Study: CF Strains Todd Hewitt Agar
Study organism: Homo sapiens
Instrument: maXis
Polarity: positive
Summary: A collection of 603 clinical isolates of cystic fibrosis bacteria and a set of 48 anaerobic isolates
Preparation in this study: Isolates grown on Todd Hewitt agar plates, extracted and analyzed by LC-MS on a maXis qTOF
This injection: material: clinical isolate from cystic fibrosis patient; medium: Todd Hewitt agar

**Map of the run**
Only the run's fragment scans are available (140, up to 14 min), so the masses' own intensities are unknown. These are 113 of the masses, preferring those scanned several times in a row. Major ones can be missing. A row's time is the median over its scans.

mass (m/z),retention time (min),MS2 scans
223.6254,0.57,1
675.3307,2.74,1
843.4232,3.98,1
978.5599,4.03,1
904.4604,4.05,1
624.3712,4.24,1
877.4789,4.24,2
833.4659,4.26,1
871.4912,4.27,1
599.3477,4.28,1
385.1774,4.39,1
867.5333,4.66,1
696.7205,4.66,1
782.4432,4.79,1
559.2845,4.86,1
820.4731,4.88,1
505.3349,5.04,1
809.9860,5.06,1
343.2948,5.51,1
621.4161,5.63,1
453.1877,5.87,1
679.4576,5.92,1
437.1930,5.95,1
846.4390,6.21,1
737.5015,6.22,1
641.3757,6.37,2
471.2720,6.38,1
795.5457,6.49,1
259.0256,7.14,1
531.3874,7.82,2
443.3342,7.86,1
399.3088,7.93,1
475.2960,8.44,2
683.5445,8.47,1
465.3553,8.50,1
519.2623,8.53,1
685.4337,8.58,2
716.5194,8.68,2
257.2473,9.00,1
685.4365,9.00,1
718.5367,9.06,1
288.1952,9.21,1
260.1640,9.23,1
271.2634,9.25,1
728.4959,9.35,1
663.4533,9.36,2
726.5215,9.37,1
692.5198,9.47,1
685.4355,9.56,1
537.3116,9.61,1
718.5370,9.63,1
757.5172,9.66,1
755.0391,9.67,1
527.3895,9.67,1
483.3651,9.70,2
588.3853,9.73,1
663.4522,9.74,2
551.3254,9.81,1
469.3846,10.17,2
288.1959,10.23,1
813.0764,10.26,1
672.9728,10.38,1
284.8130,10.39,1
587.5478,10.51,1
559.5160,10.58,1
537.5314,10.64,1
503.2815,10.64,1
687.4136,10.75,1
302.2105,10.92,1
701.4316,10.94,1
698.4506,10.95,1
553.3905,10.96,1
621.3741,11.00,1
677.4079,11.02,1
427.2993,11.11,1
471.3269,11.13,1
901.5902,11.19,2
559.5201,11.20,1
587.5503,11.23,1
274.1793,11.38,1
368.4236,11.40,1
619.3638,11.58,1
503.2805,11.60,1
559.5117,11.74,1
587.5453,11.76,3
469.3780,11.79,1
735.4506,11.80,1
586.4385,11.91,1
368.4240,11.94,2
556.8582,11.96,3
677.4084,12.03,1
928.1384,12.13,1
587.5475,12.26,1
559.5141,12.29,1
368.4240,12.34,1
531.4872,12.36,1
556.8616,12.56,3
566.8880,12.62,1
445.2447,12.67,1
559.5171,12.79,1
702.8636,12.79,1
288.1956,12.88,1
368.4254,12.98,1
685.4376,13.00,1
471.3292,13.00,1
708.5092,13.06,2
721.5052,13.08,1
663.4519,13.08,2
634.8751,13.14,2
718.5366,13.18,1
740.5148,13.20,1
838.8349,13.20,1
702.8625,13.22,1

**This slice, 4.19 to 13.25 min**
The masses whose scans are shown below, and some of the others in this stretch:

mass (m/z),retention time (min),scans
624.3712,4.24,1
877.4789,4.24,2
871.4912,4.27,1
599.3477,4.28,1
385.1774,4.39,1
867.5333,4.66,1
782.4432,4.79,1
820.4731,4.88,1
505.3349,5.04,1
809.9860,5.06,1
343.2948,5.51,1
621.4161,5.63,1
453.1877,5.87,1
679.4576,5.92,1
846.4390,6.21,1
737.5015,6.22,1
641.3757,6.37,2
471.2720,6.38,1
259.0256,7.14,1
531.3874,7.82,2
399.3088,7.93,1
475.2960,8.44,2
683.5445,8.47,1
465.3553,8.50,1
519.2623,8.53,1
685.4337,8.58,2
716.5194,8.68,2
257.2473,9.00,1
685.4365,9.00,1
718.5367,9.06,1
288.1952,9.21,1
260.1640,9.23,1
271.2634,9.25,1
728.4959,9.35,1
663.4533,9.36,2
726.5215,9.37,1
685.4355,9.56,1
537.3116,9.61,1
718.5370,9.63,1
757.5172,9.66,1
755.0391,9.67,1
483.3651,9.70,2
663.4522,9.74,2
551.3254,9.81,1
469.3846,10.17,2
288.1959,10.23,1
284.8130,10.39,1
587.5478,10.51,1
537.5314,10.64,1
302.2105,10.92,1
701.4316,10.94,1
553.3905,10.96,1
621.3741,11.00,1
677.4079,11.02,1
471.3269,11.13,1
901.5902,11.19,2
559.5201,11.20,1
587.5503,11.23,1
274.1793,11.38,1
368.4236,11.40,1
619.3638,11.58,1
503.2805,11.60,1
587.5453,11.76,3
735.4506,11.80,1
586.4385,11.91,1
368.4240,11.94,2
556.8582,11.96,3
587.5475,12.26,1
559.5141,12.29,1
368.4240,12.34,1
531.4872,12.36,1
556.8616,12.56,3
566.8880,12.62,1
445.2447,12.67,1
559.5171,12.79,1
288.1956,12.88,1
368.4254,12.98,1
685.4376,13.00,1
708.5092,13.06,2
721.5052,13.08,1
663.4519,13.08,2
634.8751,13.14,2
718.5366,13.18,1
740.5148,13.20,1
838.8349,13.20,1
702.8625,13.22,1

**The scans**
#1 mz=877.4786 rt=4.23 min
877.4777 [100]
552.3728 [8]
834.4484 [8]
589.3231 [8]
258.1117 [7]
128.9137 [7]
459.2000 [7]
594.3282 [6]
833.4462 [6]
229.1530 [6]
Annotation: Tentative composition C43H66N8NaO10+. This ion alone may not settle the call. Confidence 0.70.
Assigned peaks: 877.4777 = precursor; 258.1117 = C15H16NO3+

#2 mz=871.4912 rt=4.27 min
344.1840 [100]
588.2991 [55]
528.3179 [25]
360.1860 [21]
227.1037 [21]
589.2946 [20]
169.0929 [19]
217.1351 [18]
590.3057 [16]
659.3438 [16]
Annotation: Tentative composition C43H67N8O11+. This scan alone may not settle the call. Confidence 0.74.

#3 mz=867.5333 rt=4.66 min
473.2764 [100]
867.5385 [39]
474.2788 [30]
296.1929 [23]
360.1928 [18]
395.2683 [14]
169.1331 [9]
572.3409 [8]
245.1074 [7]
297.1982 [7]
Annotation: Ion C45H71N8O9+, likely [M+H]+ of C45H70N8O9; structure open. Confidence 0.76.
Assigned peaks: 867.5385 = precursor; 296.1929 = C10H26N5O5+; 169.1331 = C9H17N2O+

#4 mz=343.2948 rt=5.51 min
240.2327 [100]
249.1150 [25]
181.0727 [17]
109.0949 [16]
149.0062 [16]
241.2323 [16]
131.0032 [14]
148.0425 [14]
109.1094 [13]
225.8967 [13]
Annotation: Tentative composition C19H39N2O3+. Some main peaks are unassigned, so the spectrum may be mixed.

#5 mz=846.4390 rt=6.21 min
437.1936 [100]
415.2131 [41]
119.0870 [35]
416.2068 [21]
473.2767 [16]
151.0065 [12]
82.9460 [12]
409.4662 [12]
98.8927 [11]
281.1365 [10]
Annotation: Tentative composition C48H64NO12+. This ion alone may not settle the call. Confidence 0.71.
Assigned peaks: 437.1936 = C26H29O6+; 416.2068 = C23H30NO6+; 281.1365 = C15H21O5+

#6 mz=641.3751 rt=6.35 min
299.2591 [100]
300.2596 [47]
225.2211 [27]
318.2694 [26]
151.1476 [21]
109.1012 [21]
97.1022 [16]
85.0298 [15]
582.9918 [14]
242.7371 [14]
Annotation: Tentative composition C30H57O14+.

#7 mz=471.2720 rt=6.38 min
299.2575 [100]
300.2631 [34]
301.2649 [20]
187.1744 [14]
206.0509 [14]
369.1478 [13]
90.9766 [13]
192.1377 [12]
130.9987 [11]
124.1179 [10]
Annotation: Probably LPG 15:0, C21H43O9P, as [M+H]+.

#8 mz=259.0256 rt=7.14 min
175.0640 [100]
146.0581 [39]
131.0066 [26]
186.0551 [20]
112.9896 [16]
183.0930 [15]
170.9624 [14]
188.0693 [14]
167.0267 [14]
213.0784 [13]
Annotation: Reads as metal adduct ion. This scan alone may not settle the call. Confidence 0.78.

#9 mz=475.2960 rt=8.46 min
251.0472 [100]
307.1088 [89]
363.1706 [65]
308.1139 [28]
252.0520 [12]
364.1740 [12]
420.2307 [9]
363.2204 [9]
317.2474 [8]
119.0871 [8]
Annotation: Tentative composition C28H44O4P+. Confidence 0.90. Class: Organic phosphoric acids and derivatives.
Assigned peaks: 363.1706 = C20H28O4P+; 307.1088 = C16H20O4P+

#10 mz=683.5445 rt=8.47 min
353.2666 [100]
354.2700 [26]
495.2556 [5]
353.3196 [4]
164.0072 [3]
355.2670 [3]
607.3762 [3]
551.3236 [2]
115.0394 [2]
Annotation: Ion formula C38H76NaO8+; adduct and structure open. This scan alone may not settle the call. Confidence 0.91.

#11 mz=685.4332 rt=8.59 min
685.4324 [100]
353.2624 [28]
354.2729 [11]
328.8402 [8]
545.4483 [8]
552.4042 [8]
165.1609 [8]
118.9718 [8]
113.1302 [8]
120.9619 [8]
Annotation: Tentative composition C42H63NaO4P+. This ion alone may not settle the call.

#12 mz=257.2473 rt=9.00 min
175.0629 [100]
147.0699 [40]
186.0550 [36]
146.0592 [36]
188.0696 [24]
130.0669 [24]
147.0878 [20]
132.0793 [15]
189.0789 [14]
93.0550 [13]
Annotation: Tentative composition C16H33O2+. Some main peaks are unassigned, so the spectrum may be mixed.

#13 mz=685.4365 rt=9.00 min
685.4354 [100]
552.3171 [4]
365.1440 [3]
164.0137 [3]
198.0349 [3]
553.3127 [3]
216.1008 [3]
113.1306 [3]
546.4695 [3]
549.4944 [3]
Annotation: Ion formula C42H63NaO4P+; adduct and structure open. This ion alone may not settle the call.

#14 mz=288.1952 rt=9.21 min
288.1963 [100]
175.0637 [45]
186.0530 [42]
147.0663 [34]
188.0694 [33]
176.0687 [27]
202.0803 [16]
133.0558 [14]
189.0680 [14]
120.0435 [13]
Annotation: Ion formula C18H26NO2+; adduct and structure open.

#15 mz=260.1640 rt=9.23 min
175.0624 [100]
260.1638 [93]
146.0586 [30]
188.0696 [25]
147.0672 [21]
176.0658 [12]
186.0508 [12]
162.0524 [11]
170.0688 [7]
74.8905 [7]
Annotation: Ion C16H22NO2+, likely [M+H]+ of C16H21NO2; structure open. Confidence 0.89. Class: Quinolines and derivatives.
Structure candidates for C16H21NO2 [M+H]+, most likely first: 2-heptyl-3-hydroxy-4(1H)-Quinolone, CCCCCCCc1nc2ccccc2c(O)c1O, p=20%; not listed, p=80%
Assigned peaks: 260.1638 = precursor; 188.0696 = C11H10NO2+ loss of C5H12; 146.0586 = C9H8NO+

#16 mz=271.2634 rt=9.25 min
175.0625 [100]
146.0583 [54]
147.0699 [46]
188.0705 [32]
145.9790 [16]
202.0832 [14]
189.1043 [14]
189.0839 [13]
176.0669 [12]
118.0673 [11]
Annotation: Tentative composition C17H35O2+. Some main peaks are unassigned, so the spectrum may be mixed.

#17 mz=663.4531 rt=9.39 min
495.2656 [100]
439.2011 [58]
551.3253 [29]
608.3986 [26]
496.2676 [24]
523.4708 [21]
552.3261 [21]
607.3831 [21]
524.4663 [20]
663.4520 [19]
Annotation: Ion C42H64O4P+, likely [M+H]+ of C42H63O4P; structure open.

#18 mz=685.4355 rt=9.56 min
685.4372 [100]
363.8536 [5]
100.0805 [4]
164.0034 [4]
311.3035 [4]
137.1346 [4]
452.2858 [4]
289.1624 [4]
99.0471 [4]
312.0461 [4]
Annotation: Ion formula C42H63NaO4P+; adduct and structure open. This ion alone may not settle the call.

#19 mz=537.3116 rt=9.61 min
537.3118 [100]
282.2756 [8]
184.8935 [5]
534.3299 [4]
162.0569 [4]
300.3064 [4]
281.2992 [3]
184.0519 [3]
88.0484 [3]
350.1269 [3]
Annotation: Tentative composition C31H47NaO4P+. This ion alone may not settle the call.

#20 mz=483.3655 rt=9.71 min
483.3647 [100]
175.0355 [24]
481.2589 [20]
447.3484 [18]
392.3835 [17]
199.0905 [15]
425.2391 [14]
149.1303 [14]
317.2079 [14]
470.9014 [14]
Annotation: Tentative composition C26H52NaO6+. This ion alone may not settle the call.

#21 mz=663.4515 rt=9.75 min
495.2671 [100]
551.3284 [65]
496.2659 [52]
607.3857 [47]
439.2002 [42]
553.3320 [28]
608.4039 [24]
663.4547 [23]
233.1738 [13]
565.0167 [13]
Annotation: Ion C42H64O4P+, likely [M+H]+ of C42H63O4P; structure open. Confidence 0.83. Class: Organic phosphoric acids and derivatives.
Structure candidates for C42H63O4P [M+H]+, most likely first: Tris(2,4-di-tert-butylphenyl)phosphate, CC(C)(C)c1ccc(OP(=O)(Oc2ccc(C(C)(C)C)cc2C(C)(C)C)Oc2ccc(C(C)(C)C)cc2C(C)(C)C)c(C(C)(C)C)c1, p=43%; tris(2,6-ditert-butylphenyl) phosphate, CC(C)(C)c1cccc(C(C)(C)C)c1OP(=O)(Oc1c(C(C)(C)C)cccc1C(C)(C)C)Oc1c(C(C)(C)C)cccc1C(C)(C)C, p=8%; not listed, p=49%
Assigned peaks: 663.4547 = precursor; 607.3857 = C38H56O4P+ loss of C4H8; 551.3284 = C34H48O4P+; 495.2671 = C30H40O4P+; 439.2002 = C26H32O4P+

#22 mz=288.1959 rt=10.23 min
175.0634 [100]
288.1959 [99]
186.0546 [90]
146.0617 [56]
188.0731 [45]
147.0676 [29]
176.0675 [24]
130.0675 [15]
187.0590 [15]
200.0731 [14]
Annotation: Ion formula C18H26NO2+; adduct and structure open. This scan alone may not settle the call. Some main peaks are unassigned, so the spectrum may be mixed.

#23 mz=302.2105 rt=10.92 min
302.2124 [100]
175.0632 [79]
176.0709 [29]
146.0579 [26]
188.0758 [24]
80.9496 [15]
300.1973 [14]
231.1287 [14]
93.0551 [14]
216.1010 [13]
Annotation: Ion C19H28NO2+, likely [M+H]+ of C19H27NO2; structure open.

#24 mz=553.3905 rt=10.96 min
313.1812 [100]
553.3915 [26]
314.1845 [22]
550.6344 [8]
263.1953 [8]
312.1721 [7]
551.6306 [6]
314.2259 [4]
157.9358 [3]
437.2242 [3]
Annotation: Tentative composition C30H58NaO5S+. Confidence 0.67.
Structure candidates for C30H58O5S [M+Na]+, most likely first: Didodecyl 3,3'-sulphinylbispropionate, CCCCCCCCCCCCOC(=O)CC[S+]([O-])CCC(=O)OCCCCCCCCCCCC, p=35%; not listed, p=65%
Assigned peaks: 553.3915 = precursor; 263.1953 = C15H28NaO2+

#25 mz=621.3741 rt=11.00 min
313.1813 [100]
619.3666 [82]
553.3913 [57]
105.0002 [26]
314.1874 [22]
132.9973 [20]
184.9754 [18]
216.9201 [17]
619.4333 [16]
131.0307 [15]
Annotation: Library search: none. No confident formula.

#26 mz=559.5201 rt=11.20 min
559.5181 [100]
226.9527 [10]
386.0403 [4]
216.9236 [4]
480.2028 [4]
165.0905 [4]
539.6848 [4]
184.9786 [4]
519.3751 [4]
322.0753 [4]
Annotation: Tentative composition C34H68N2NaO2+. This ion alone may not settle the call.

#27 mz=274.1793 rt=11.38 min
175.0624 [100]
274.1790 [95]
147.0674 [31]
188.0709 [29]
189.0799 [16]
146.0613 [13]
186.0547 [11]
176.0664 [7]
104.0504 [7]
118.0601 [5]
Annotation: Ion C17H24NO2+, likely [M+H]+ of C17H23NO2; structure open. This scan alone may not settle the call. Confidence 0.79.
Assigned peaks: 274.1790 = precursor; 188.0709 = C11H10NO2+ loss of C6H14; 104.0504 = C7H6N+

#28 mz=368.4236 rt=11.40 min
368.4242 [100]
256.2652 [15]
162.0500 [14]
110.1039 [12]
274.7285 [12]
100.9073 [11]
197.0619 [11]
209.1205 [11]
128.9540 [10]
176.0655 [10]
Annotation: Tentative composition C25H54N+. This scan alone may not settle the call. Some main peaks are unassigned, so the spectrum may be mixed.

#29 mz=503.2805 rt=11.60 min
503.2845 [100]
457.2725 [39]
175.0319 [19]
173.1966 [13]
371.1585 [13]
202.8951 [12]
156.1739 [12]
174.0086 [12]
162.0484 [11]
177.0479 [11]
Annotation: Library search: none. No confident formula. Mass differences fit CH2O2 to 457.2725. Low-mass fragments fit 156.1739 C10H22N+.

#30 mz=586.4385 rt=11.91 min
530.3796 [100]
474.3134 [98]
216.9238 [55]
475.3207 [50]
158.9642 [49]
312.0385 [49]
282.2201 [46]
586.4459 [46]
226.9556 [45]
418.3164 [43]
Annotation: Tentative composition C36H61NO3P+. This scan alone may not settle the call. Some main peaks are unassigned, so the spectrum may be mixed.

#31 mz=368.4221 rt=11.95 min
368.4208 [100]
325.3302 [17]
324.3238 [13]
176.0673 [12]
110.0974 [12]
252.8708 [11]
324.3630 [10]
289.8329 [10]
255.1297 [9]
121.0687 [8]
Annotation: Tentative composition C25H54N+. This scan alone may not settle the call.

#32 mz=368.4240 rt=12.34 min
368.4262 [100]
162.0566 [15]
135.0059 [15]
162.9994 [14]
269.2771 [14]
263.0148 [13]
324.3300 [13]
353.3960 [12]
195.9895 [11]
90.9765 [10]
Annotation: Tentative composition C25H54N+. This scan alone may not settle the call. Some main peaks are unassigned, so the spectrum may be mixed.

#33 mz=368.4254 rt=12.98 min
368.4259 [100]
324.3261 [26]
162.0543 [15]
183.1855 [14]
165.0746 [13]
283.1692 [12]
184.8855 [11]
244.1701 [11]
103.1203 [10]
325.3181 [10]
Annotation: Tentative composition C25H54N+. This scan alone may not settle the call. Some main peaks are unassigned, so the spectrum may be mixed.

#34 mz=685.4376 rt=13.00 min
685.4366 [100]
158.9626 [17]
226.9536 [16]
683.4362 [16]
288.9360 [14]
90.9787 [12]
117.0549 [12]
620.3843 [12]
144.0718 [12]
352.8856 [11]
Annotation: Ion formula C42H63NaO4P+; adduct and structure open. This ion alone may not settle the call.

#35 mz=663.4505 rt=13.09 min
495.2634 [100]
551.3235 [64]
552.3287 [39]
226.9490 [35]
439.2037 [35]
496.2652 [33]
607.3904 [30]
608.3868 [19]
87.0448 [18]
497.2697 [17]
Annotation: Tentatively Tris(2,4-di-tert-butylphenyl)phosphate, CC(C)(C)c1ccc(OP(=O)(Oc2ccc(C(C)(C)C)cc2C(C)(C)C)Oc2ccc(C(C)(C)C)cc2C(C)(C)C)c(C(C)(C)C)c1 (C42H63O4P, [M+H]+).

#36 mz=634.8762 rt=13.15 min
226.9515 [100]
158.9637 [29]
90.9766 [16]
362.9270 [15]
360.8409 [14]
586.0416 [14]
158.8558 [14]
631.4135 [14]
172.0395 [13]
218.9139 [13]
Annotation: Reads as salt cluster ion. This scan alone may not settle the call. Confidence 0.78.

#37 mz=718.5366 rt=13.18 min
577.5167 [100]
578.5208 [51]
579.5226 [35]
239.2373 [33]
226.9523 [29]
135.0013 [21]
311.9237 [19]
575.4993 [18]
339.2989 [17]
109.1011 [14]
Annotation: phosphatidylethanolamine; PE 34:1; C39H76NO8P; [M+H]+.
Assigned peaks: 578.5208 = C33H73NO4P+; 577.5167 = C37H69O4+; 575.4993 = C37H67O4+; 239.2373 = C16H31O+; 109.1011 = C8H13+

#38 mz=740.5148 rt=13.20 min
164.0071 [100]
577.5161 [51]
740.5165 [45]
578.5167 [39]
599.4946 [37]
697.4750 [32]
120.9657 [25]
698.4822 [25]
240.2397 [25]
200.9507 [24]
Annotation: Elutes with scan 37, and together they fit one molecule, C39H76NO8P, as [M+H]+ there and [M+Na]+ here. So this ion is probably C39H76NNaO8P+.
Assigned peaks: 740.5165 = precursor; 697.4750 = C37H71NaO8P+ loss of C2H5N; 164.0071 = C2H8NNaO4P+

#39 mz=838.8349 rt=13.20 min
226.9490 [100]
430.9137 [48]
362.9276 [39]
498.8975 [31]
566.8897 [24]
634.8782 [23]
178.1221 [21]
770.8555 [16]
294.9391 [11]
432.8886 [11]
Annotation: Reads as salt cluster ion. This scan alone may not settle the call. Confidence 0.70.

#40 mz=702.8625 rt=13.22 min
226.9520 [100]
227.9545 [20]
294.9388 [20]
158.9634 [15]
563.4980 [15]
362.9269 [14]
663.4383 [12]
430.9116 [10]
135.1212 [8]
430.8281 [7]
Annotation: Reads as salt cluster ion. This scan alone may not settle the call. Confidence 0.78.

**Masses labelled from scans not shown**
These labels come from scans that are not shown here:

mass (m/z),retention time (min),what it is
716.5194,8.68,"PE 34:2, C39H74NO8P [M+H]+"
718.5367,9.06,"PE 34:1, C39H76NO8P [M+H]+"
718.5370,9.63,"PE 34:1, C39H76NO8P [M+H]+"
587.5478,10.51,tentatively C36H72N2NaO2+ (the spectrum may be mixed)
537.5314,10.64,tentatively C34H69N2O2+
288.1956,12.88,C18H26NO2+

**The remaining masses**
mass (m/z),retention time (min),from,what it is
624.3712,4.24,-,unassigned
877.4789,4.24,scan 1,tentatively C43H66N8NaO10+
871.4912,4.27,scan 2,tentatively C43H67N8O11+
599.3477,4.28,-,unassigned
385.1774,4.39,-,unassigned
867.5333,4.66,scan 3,probably C45H70N8O9 [M+H]+
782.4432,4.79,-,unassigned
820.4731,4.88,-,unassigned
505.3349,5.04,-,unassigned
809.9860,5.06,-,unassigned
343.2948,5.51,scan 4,tentatively C19H39N2O3+ (the spectrum may be mixed)
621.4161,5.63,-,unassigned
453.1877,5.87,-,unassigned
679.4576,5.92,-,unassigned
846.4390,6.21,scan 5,tentatively C48H64NO12+
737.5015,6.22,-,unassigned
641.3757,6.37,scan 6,tentatively C30H57O14+
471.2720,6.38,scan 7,"likely LPG 15:0, C21H43O9P [M+H]+"
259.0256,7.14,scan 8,probably a metal adduct ion
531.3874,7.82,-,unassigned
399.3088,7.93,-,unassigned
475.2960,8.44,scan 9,tentatively C28H44O4P+
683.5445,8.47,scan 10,probably C38H76NaO8+
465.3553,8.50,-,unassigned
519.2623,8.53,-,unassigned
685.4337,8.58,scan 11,tentatively C42H63NaO4P+
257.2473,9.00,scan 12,tentatively C16H33O2+ (the spectrum may be mixed)
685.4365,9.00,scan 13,probably C42H63NaO4P+
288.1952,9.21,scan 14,probably C18H26NO2+
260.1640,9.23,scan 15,probably C16H21NO2 [M+H]+
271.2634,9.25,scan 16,tentatively C17H35O2+ (the spectrum may be mixed)
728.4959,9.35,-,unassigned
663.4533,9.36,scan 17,probably C42H63O4P [M+H]+
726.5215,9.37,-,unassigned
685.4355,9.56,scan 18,probably C42H63NaO4P+
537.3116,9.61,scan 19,tentatively C31H47NaO4P+
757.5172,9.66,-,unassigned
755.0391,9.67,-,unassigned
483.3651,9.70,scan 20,tentatively C26H52NaO6+
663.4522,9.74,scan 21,probably C42H63O4P [M+H]+
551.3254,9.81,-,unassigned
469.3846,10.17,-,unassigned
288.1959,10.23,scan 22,probably C18H26NO2+ (the spectrum may be mixed)
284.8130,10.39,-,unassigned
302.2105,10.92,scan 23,probably C19H27NO2 [M+H]+
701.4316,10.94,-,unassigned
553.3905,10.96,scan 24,tentatively C30H58NaO5S+
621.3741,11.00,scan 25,unassigned
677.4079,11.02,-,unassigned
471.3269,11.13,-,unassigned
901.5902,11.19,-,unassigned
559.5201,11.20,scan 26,tentatively C34H68N2NaO2+
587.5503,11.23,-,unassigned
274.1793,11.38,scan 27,probably C17H23NO2 [M+H]+
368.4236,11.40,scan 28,tentatively C25H54N+ (the spectrum may be mixed)
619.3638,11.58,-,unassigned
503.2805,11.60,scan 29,unassigned
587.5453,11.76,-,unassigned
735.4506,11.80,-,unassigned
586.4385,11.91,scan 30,tentatively C36H61NO3P+ (the spectrum may be mixed)
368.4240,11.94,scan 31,tentatively C25H54N+
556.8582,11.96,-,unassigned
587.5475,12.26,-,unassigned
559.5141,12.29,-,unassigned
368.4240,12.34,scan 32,tentatively C25H54N+ (the spectrum may be mixed)
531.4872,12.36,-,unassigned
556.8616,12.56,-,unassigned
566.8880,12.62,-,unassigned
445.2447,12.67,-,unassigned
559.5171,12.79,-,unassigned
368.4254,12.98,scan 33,tentatively C25H54N+ (the spectrum may be mixed)
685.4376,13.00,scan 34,probably C42H63NaO4P+
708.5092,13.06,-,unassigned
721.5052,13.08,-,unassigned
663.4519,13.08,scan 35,"tentatively Tris(2,4-di-tert-butylphenyl)phosphate, C42H63O4P [M+H]+, usually a lab contaminant"
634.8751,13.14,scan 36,probably a salt cluster ion
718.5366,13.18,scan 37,"PE 34:1, C39H76NO8P [M+H]+"
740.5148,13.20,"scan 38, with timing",probably [M+Na]+ of the molecule that gives 718.5366 (PE 34:1)
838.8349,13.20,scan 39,probably a salt cluster ion
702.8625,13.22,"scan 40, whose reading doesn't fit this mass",unassigned

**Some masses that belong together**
- At 13.18 min, 2 masses probably come from one molecule, PE 34:1 (C39H76NO8P): 718.5366 [M+H]+ and 740.5148 [M+Na]+.